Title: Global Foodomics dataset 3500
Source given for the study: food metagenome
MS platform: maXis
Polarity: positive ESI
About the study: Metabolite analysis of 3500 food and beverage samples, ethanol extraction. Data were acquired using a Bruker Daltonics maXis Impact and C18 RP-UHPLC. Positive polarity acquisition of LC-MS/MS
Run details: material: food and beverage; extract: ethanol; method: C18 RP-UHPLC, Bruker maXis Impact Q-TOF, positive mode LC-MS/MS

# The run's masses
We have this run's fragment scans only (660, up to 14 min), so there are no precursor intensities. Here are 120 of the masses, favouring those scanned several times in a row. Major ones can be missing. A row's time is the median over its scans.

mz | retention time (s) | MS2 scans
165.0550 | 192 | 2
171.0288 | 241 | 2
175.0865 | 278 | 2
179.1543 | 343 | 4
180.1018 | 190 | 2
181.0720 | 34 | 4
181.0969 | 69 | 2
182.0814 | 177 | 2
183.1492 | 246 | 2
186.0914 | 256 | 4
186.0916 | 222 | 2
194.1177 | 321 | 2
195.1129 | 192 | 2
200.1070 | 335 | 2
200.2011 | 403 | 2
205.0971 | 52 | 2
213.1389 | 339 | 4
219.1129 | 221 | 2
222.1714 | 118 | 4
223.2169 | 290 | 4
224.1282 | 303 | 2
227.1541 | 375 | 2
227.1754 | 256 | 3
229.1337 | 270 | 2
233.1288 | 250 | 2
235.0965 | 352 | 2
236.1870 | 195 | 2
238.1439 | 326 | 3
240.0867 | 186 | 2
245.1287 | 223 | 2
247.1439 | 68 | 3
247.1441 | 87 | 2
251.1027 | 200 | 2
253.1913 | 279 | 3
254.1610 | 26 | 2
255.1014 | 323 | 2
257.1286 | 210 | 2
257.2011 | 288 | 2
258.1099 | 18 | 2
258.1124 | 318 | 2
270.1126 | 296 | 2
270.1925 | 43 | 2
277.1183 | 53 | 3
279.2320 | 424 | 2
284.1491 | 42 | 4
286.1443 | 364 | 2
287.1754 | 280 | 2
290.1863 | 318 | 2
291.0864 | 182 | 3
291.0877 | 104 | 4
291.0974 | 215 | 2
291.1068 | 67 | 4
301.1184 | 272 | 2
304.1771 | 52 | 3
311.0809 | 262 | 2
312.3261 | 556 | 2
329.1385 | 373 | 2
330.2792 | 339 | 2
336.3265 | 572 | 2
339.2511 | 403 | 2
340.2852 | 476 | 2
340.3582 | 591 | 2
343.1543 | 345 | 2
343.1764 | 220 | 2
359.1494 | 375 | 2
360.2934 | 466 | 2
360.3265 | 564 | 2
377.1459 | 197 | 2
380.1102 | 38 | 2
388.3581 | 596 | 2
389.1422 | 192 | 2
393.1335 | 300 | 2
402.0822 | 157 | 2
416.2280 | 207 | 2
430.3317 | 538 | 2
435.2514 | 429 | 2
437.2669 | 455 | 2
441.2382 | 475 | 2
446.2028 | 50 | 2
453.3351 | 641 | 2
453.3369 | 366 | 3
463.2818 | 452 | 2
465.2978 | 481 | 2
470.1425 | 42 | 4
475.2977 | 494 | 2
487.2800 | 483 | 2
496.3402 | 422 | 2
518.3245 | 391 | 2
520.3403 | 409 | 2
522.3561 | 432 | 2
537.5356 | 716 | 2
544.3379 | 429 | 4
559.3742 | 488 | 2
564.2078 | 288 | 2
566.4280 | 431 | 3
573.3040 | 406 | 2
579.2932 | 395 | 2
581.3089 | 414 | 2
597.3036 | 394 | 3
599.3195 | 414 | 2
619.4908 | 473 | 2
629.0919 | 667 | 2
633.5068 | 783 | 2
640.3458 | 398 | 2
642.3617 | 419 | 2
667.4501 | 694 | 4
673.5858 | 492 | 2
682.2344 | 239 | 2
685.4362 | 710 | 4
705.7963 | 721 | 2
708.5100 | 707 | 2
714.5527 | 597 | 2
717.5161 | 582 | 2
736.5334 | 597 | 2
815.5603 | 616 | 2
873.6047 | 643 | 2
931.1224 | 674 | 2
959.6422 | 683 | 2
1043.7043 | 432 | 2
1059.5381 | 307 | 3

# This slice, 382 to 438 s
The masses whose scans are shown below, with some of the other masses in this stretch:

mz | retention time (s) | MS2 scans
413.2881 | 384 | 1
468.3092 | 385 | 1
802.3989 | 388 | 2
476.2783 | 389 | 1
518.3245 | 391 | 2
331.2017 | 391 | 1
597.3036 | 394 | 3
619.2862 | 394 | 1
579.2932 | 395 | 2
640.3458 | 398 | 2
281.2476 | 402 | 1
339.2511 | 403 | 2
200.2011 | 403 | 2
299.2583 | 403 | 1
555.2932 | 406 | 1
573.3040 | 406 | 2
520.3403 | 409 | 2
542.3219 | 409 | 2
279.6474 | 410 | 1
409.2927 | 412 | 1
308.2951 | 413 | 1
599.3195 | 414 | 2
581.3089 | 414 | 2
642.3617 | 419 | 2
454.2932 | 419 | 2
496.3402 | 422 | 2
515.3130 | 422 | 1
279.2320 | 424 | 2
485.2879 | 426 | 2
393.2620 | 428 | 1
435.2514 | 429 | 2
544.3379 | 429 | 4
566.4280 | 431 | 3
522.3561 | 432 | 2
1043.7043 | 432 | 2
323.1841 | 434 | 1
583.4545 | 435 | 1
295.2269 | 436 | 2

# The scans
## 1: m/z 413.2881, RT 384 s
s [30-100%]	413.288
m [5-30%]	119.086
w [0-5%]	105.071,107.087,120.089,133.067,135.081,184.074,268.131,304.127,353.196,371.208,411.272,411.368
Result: Low-mass fragments fit 135.081 C9H11O+, 119.086 C9H11+. Formula: undetermined. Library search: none.

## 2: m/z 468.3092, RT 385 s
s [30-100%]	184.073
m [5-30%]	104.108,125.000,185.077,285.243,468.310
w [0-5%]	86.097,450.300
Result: Fragments are those of a lysophosphatidylcholine. Mass fits LPC 14:0, C22H46NO7P, as [M+H]+.
Peak formulas, by exact mass:
86.097: C5H12N+
104.108: C5H14NO+
125.000: C2H6O4P+
184.073: C5H15NO4P+
285.243: C17H33O3+
468.310: C22H47NO7P+ precursor

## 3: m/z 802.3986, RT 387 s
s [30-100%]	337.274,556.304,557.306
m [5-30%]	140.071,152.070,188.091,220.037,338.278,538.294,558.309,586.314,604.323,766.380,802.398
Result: Low-mass fragments fit 152.070 C8H10NO2+, 140.071 C7H10NO2+. Formula: undetermined. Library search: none.

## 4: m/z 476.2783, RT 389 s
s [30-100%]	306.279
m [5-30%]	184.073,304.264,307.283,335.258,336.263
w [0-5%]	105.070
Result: Ion formula C23H43NO7P+; adduct and structure open. Estimated probability 1.00.
Peak formulas, by exact mass:
184.073: C5H15NO4P+
304.264: C20H34NO+
306.279: C20H36NO+
335.258: C21H35O3+

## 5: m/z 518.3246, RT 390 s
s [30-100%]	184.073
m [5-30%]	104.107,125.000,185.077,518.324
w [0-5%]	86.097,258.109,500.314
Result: Lipid: LPC 18:3 (C26H48NO7P, [M+H]+). Double-bond position and branching are not determined.
Peak formulas, by exact mass:
104.107: C5H14NO+
125.000: C2H6O4P+
184.073: C5H15NO4P+
518.324: C26H49NO7P+ precursor

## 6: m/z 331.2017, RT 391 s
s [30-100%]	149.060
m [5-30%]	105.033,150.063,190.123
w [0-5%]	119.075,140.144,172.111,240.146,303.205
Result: Tentative composition C19H27N2O3+. This ion alone may not settle the call. Estimated probability 0.66.
Peak formulas, by exact mass:
105.033: C7H5O+
149.060: C9H9O2+
172.111: C12H14N+
190.123: C12H16NO+

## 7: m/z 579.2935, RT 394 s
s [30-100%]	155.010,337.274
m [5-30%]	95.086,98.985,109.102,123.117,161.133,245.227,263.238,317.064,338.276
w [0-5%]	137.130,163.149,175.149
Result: Tentative composition C27H48O11P+. Estimated probability 0.80.
Peak formulas, by exact mass:
95.086: C7H11+
98.985: H4O4P+
109.102: C8H13+
123.117: C9H15+
155.010: C3H8O5P+
161.133: C12H17+
175.149: C13H19+
245.227: C18H29+
263.238: C18H31O+
317.064: C9H18O10P+
337.274: C21H37O3+

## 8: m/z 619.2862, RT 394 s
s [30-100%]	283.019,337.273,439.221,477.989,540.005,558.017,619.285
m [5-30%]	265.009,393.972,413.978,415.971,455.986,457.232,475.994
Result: Ion formula C27H49NaO12P+; adduct and structure open. A better scan would help confirm this. Some main peaks are unassigned, so the spectrum may be mixed.

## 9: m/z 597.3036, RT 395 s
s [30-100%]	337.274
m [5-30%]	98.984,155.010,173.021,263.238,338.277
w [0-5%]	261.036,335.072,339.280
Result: A weak lead: LPI 18:2, C27H49O12P, [M+H]+. Estimated probability 0.67.
Peak formulas, by exact mass:
98.984: H4O4P+
155.010: C3H8O5P+
173.021: C3H10O6P+
263.238: C18H31O+
337.274: C21H37O3+

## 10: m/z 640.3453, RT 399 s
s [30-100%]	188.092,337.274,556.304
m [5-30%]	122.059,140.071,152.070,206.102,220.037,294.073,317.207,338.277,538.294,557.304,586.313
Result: C29H55NO12P+; most likely C29H54NO12P as [M+H]+. No structure assigned. Estimated probability 0.98.
Structure candidates for C29H54NO12P [M+H]+, most likely first:
CCCCCC=CCC=CCCCCCCCC(=O)OCC(O)COP(=O)(O)OCCNCC1(O)OCC(O)C(O)C1O 0.44
CCCCCC=CCC=CCCCCCCCC(=O)OC(CO)COP(=O)(O)OCCNCC1(O)OCC(O)C(O)C1O 0.27
Hexosyl LPE 18:2, CCCCCC=CCC=CCCCCCCCC(=O)OC(CO)COP(=O)(O)OCCNC1OC(CO)C(O)C(O)C1O 0.06
not listed 0.23
Peak formulas, by exact mass:
122.059: C7H8NO+
140.071: C7H10NO2+
152.070: C8H10NO2+
188.092: C8H14NO4+
206.102: C8H16NO5+
220.037: C7H11NO5P+
294.073: C10H17NO7P+
337.274: C21H37O3+
538.294: C28H45NO7P+
556.304: C28H47NO8P+
586.313: C29H49NO9P+ (3 H2O lost)

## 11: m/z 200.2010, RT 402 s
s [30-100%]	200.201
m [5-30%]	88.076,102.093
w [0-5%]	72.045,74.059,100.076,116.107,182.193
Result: Likely Dodecanamide, CCCCCCCCCCCC(N)=O or a close isomer (C12H25NO, [M+H]+). Estimated probability 0.81.
Peak formulas, by exact mass:
72.045: C3H6NO+
88.076: C4H10NO+
100.076: C5H10NO+
116.107: C6H14NO+ (C6H12 lost)
200.201: C12H26NO+ precursor

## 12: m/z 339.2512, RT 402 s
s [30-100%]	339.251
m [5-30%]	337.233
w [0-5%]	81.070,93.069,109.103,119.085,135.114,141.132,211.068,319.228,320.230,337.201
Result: Tentative composition C18H36NaO4+.

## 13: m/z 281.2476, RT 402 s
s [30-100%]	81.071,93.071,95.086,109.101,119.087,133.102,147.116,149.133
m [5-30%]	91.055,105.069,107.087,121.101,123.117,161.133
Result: Ion formula C18H33O2+; adduct and structure open. Estimated probability 1.00.
Peak formulas, by exact mass:
91.055: C7H7+
93.071: C7H9+
95.086: C7H11+
105.069: C8H9+
109.101: C8H13+
121.101: C9H13+
123.117: C9H15+
133.102: C10H13+
147.116: C11H15+
149.133: C11H17+

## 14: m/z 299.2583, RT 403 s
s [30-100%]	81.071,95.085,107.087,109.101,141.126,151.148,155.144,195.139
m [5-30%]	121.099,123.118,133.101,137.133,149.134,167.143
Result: C18H35O3+; most likely C18H34O3 as [M+H]+. No structure assigned. Estimated probability 0.77.
Peak formulas, by exact mass:
81.071: C6H9+
95.085: C7H11+
109.101: C8H13+
123.118: C9H15+
133.101: C10H13+
137.133: C10H17+
149.134: C11H17+
151.148: C11H19+
155.144: C10H19O+
167.143: C11H19O+

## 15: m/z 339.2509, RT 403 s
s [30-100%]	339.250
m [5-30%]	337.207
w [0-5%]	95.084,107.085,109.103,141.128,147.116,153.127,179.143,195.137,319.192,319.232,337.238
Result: Low-mass fragments fit 153.127 C10H17O+, 107.085 C8H11+. Formula: undetermined. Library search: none.

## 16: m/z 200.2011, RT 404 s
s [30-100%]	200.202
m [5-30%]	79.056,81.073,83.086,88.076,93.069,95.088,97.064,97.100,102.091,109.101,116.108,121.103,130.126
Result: Ion formula C12H26NO+; adduct and structure open. A better scan would help confirm this.

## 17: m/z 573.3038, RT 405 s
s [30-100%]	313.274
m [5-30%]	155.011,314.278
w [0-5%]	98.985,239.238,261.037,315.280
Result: Likely the lipid LPI 16:0 (C25H49O12P, [M+H]+). Estimated probability 0.90.
Peak formulas, by exact mass:
155.011: C3H8O5P+
313.274: C19H37O3+

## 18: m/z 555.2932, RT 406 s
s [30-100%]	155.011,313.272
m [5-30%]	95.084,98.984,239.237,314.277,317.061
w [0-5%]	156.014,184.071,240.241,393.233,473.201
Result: Comes out with scan 17, and the two masses fit one molecule, C25H49O12P, as [M+H]+ there and [M+H-H2O]+ here. Likely the lipid LPI 16:0 (C25H49O12P, [M+H-H2O]+). A better scan would help confirm this. Estimated probability 0.78.
Peak formulas, by exact mass:
98.984: H4O4P+
155.011: C3H8O5P+
239.237: C16H31O+

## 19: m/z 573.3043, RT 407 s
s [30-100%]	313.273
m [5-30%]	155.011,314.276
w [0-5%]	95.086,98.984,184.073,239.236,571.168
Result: Likely the lipid LPI 16:0 (C25H49O12P, [M+H]+). Estimated probability 0.89.
Peak formulas, by exact mass:
95.086: C7H11+
155.011: C3H8O5P+
313.273: C19H37O3+

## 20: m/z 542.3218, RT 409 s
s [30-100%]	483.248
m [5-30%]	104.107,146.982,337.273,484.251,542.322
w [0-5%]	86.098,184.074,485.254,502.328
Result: C26H50NNaO7P+; most likely C26H50NO7P as [M+Na]+. No structure assigned. Estimated probability 0.99. Likely class: Glycerophospholipids.
Peak formulas, by exact mass:
104.107: C5H14NO+
146.982: C2H5NaO4P+
337.273: C21H37O3+
483.248: C23H41NaO7P+ (C3H9N lost)
542.322: C26H50NNaO7P+ precursor

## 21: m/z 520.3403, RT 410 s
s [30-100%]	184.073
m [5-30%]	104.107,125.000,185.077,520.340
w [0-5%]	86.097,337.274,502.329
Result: Appears at about the same time as scan 20, and the two masses fit one molecule, C26H50NO7P, as [M+Na]+ there and [M+H]+ here. lysophosphatidylcholine; LPC 18:2; C26H50NO7P; [M+H]+.
Peak formulas, by exact mass:
86.097: C5H12N+
104.107: C5H14NO+
125.000: C2H6O4P+
184.073: C5H15NO4P+
502.329: C26H49NO6P+ (H2O lost)
520.340: C26H51NO7P+ precursor

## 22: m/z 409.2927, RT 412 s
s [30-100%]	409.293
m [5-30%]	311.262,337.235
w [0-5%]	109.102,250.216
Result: Tentative composition C22H42NaO5+. Estimated probability 0.81.
Structure candidates for C22H42O5 [M+Na]+, most likely first:
CCC(CO)OC(=O)CCCCCCCC1OC1CCCCCCCCO 0.33
CC(CO)COC(=O)CCCCCCCC1OC1CCCCCCCCO 0.04
not listed 0.63
Peak formulas, by exact mass:
109.102: C8H13+
337.235: C18H34NaO4+ (C4H8O lost)
409.293: C22H42NaO5+ precursor

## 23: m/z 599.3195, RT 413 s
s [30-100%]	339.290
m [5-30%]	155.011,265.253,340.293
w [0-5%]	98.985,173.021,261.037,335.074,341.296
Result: C27H52O12P+; most likely C27H51O12P as [M+H]+. No structure assigned. Estimated probability 0.99.
Peak formulas, by exact mass:
155.011: C3H8O5P+
265.253: C18H33O+
339.290: C21H39O3+

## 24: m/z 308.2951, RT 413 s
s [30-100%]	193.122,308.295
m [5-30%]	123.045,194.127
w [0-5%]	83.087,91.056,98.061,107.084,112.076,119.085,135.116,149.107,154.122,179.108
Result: Formula: undetermined. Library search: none.

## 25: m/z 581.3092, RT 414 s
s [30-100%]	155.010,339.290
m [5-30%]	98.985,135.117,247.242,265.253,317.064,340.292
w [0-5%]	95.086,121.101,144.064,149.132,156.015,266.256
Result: Comes out with scan 23, and the two masses fit one molecule, C27H51O12P, as [M+H]+ there and [M+H-H2O]+ here. A weak lead: LPI 18:1, C27H51O12P, [M+H-H2O]+. Estimated probability 0.54.
Peak formulas, by exact mass:
98.985: H4O4P+
121.101: C9H13+
135.117: C10H15+
149.132: C11H17+
155.010: C3H8O5P+
247.242: C18H31+
265.253: C18H33O+
317.064: C9H18O10P+
339.290: C21H39O3+

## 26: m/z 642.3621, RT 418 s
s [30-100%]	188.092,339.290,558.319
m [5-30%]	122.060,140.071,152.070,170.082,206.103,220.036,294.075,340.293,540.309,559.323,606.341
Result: Low-mass fragments fit 170.082 C8H12NO3+, 140.071 C7H10NO2+. Formula: undetermined. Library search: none.

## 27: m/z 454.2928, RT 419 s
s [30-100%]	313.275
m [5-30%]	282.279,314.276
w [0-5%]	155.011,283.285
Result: LPE 16:0, C21H44NO7P, [M+H]+; lysophosphatidylethanolamine by its class-specific fragments.
Peak formulas, by exact mass:
155.011: C3H8O5P+
282.279: C18H36NO+
313.275: C19H37O3+

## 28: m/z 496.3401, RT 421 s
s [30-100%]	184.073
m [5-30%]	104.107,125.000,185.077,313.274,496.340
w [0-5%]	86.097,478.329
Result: Fragments are those of a lysophosphatidylcholine. Mass fits LPC 16:0, C24H50NO7P, as [M+H]+.
Peak formulas, by exact mass:
86.097: C5H12N+
104.107: C5H14NO+
125.000: C2H6O4P+
184.073: C5H15NO4P+
313.274: C19H37O3+
478.329: C24H49NO6P+ (H2O lost)
496.340: C24H51NO7P+ precursor

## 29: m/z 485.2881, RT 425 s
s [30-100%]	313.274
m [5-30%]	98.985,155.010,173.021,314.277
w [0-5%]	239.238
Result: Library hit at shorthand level: LPG 16:0 | C22H45O9P | [M+H]+.
Peak formulas, by exact mass:
155.010: C3H8O5P+
173.021: C3H10O6P+
239.238: C16H31O+
313.274: C19H37O3+

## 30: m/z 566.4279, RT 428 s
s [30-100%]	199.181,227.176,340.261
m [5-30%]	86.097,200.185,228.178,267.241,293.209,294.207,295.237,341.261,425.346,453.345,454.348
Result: C30H56N5O5+; most likely C30H55N5O5 as [M+H]+. No structure assigned. Estimated probability 0.98. Likely class: Carboxylic acids and derivatives.
Structure candidates for C30H55N5O5 [M+H]+, most likely first:
CC(C)CC1NC(=O)C(CC(C)C)NC(=O)C(CC(C)C)NC(=O)C(CC(C)C)NC(=O)C(CC(C)C)NC1=O 0.19
Viscumamide, CCC(C)C1NC(=O)C(CC(C)C)NC(=O)C(C(C)CC)NC(=O)C(CC(C)C)NC(=O)C(CC(C)C)NC1=O 0.13
Clavatustide C, CCC(C)C1NC(=O)C(CC(C)C)NC(=O)C(CC(C)C)NC(=O)C(CC(C)C)NC(=O)C(C(C)CC)NC1=O 0.07
Cyclo-(L-Ile-Leu-Leu-Leu-Leu), CCC(C)C1NC(=O)C(CC(C)C)NC(=O)C(CC(C)C)NC(=O)C(CC(C)C)NC(=O)C(CC(C)C)NC1=O 0.07
not listed 0.54
Peak formulas, by exact mass:
86.097: C5H12N+
199.181: C11H23N2O+
227.176: C12H23N2O2+
293.209: C16H27N3O2+•
294.207: C17H28NO3+
340.261: C18H34N3O3+
453.345: C24H45N4O4+

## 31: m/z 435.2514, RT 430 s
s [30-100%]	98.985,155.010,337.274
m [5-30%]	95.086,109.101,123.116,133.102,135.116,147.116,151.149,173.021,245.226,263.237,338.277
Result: A weak lead: LPA 18:2, C21H39O7P, [M+H]+. Estimated probability 0.58.
Peak formulas, by exact mass:
95.086: C7H11+
98.985: H4O4P+
109.101: C8H13+
123.116: C9H15+
133.102: C10H13+
147.116: C11H15+
151.149: C11H19+
155.010: C3H8O5P+
173.021: C3H10O6P+
245.226: C18H29+
263.237: C18H31O+
337.274: C21H37O3+ (H3PO4 lost)

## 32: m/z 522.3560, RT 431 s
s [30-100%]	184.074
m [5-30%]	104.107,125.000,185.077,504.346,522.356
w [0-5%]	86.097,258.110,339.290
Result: LPC 18:1, C26H52NO7P, [M+H]+; lysophosphatidylcholine by its class-specific fragments.
Peak formulas, by exact mass:
104.107: C5H14NO+
125.000: C2H6O4P+
184.074: C5H15NO4P+
339.290: C21H39O3+
504.346: C26H51NO6P+ (H2O lost)
522.356: C26H53NO7P+ precursor

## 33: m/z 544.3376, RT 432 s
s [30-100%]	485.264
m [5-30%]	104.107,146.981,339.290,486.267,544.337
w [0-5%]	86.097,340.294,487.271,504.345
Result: Appears at about the same time as scan 32, and the two masses fit one molecule, C26H52NO7P, as [M+H]+ there and [M+Na]+ here. So this ion is probably C26H52NNaO7P+.
Peak formulas, by exact mass:
104.107: C5H14NO+
146.981: C2H5NaO4P+
339.290: C21H39O3+
485.264: C23H43NaO7P+ (C3H9N lost)

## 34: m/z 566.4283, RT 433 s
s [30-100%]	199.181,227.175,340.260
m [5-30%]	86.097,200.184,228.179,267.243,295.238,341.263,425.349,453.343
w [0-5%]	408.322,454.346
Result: C30H56N5O5+; most likely C30H55N5O5 as [M+H]+. No structure assigned. Estimated probability 0.99.
Structure candidates for C30H55N5O5 [M+H]+, most likely first:
CC(C)CC1NC(=O)C(CC(C)C)NC(=O)C(CC(C)C)NC(=O)C(CC(C)C)NC(=O)C(CC(C)C)NC1=O 0.19
Viscumamide, CCC(C)C1NC(=O)C(CC(C)C)NC(=O)C(C(C)CC)NC(=O)C(CC(C)C)NC(=O)C(CC(C)C)NC1=O 0.13
Clavatustide C, CCC(C)C1NC(=O)C(CC(C)C)NC(=O)C(CC(C)C)NC(=O)C(CC(C)C)NC(=O)C(C(C)CC)NC1=O 0.07
Cyclo-(L-Ile-Leu-Leu-Leu-Leu), CCC(C)C1NC(=O)C(CC(C)C)NC(=O)C(CC(C)C)NC(=O)C(CC(C)C)NC(=O)C(CC(C)C)NC1=O 0.07
not listed 0.54
Peak formulas, by exact mass:
86.097: C5H12N+
199.181: C11H23N2O+
227.175: C12H23N2O2+
267.243: C16H31N2O+
295.238: C17H31N2O2+
340.260: C18H34N3O3+
408.322: C23H42N3O3+
425.349: C23H45N4O3+
453.343: C24H45N4O4+

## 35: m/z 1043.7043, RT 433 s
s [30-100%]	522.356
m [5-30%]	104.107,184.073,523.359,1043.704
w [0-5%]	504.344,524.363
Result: Comes out with scan 32, and together they fit one molecule, C26H52NO7P, as [M+H]+ there and [2M+H]+ here. So this ion is probably C52H105N2O14P2+.

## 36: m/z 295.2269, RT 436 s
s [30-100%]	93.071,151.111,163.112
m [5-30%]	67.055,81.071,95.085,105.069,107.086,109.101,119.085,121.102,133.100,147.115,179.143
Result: C18H31O3+; most likely C18H30O3 as [M+H]+. No structure assigned. Estimated probability 0.91.
Peak formulas, by exact mass:
67.055: C5H7+
93.071: C7H9+
95.085: C7H11+
105.069: C8H9+
107.086: C8H11+
109.101: C8H13+
119.085: C9H11+
121.102: C9H13+
151.111: C10H15O+
163.112: C11H15O+
179.143: C12H19O+

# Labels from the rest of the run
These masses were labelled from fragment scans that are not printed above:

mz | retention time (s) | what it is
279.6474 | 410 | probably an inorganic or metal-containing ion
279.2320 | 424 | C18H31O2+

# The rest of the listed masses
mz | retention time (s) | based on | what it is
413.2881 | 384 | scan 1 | unassigned
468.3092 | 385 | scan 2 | LPC 14:0, C22H46NO7P [M+H]+
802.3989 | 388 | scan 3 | unassigned
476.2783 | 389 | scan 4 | C23H43NO7P+
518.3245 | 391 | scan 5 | LPC 18:3, C26H48NO7P [M+H]+
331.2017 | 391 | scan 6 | tentatively C19H27N2O3+
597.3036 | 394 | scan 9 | tentatively LPI 18:2, C27H49O12P [M+H]+
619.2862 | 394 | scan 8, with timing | probably [M+Na]+ of the molecule that gives 597.3036 (tentatively LPI 18:2)
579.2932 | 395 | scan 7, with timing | probably [M+H-H2O]+ of the molecule that gives 597.3036 (tentatively LPI 18:2)
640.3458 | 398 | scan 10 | probably C29H54NO12P [M+H]+
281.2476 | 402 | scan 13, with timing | probably [M+H-H2O]+ of the molecule that gives 299.2583 (C18H34O3)
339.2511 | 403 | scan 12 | tentatively C18H36NaO4+
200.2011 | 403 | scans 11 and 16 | likely Dodecanamide or an isomer, C12H25NO [M+H]+, usually a lab contaminant
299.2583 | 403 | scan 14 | probably C18H34O3 [M+H]+
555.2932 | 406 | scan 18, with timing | probably [M+H-H2O]+ of the molecule that gives 573.3040 (likely LPI 16:0)
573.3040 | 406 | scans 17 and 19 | likely LPI 16:0, C25H49O12P [M+H]+
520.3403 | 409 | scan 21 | LPC 18:2, C26H50NO7P [M+H]+
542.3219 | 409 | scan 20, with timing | probably [M+Na]+ of the molecule that gives 520.3403 (LPC 18:2)
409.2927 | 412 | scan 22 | tentatively C22H42NaO5+
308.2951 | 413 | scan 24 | unassigned
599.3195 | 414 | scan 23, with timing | probably [M+H]+ of the molecule that gives 581.3089 (tentatively LPI 18:1)
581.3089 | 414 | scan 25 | tentatively LPI 18:1, C27H51O12P [M+H-H2O]+
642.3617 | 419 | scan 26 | unassigned
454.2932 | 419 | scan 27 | LPE 16:0, C21H44NO7P [M+H]+
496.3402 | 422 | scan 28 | LPC 16:0, C24H50NO7P [M+H]+
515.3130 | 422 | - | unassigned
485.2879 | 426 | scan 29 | putatively LPG 16:0, C22H45O9P [M+H]+
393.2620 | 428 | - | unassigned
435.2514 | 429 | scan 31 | tentatively LPA 18:2, C21H39O7P [M+H]+
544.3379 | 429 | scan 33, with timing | probably [M+Na]+ of the molecule that gives 522.3561 (LPC 18:1)
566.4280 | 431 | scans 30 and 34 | probably C30H55N5O5 [M+H]+
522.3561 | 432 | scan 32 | LPC 18:1, C26H52NO7P [M+H]+
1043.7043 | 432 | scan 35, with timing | probably [2M+H]+ of the molecule that gives 522.3561 (LPC 18:1)
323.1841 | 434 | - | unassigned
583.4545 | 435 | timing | probably [M+NH4]+ of the molecule that gives 566.4280 (C30H55N5O5)
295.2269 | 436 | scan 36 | probably C18H30O3 [M+H]+

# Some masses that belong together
- At 394 s, 3 masses probably come from one molecule, tentatively LPI 18:2 (C27H49O12P): 597.3036 [M+H]+, 619.2862 [M+Na]+ and 579.2932 [M+H-H2O]+.
- At 403 s, 2 masses probably come from one molecule, C18H34O3: 299.2583 [M+H]+ and 281.2476 [M+H-H2O]+.
- At 406 s, 2 masses probably come from one molecule, likely LPI 16:0 (C25H49O12P): 573.3040 [M+H]+ and 555.2932 [M+H-H2O]+.
- At 409 s, 2 masses probably come from one molecule, LPC 18:2 (C26H50NO7P): 520.3403 [M+H]+ and 542.3219 [M+Na]+.
- At 414 s, 2 masses probably come from one molecule, tentatively LPI 18:1 (C27H51O12P): 581.3089 [M+H-H2O]+ and 599.3195 [M+H]+.
- At 431 s, 2 masses probably come from one molecule, C30H55N5O5: 566.4280 [M+H]+ and 583.4545 [M+NH4]+.
- At 432 s, 3 masses probably come from one molecule, LPC 18:1 (C26H52NO7P): 522.3561 [M+H]+, 544.3379 [M+Na]+ and 1043.7043 [2M+H]+.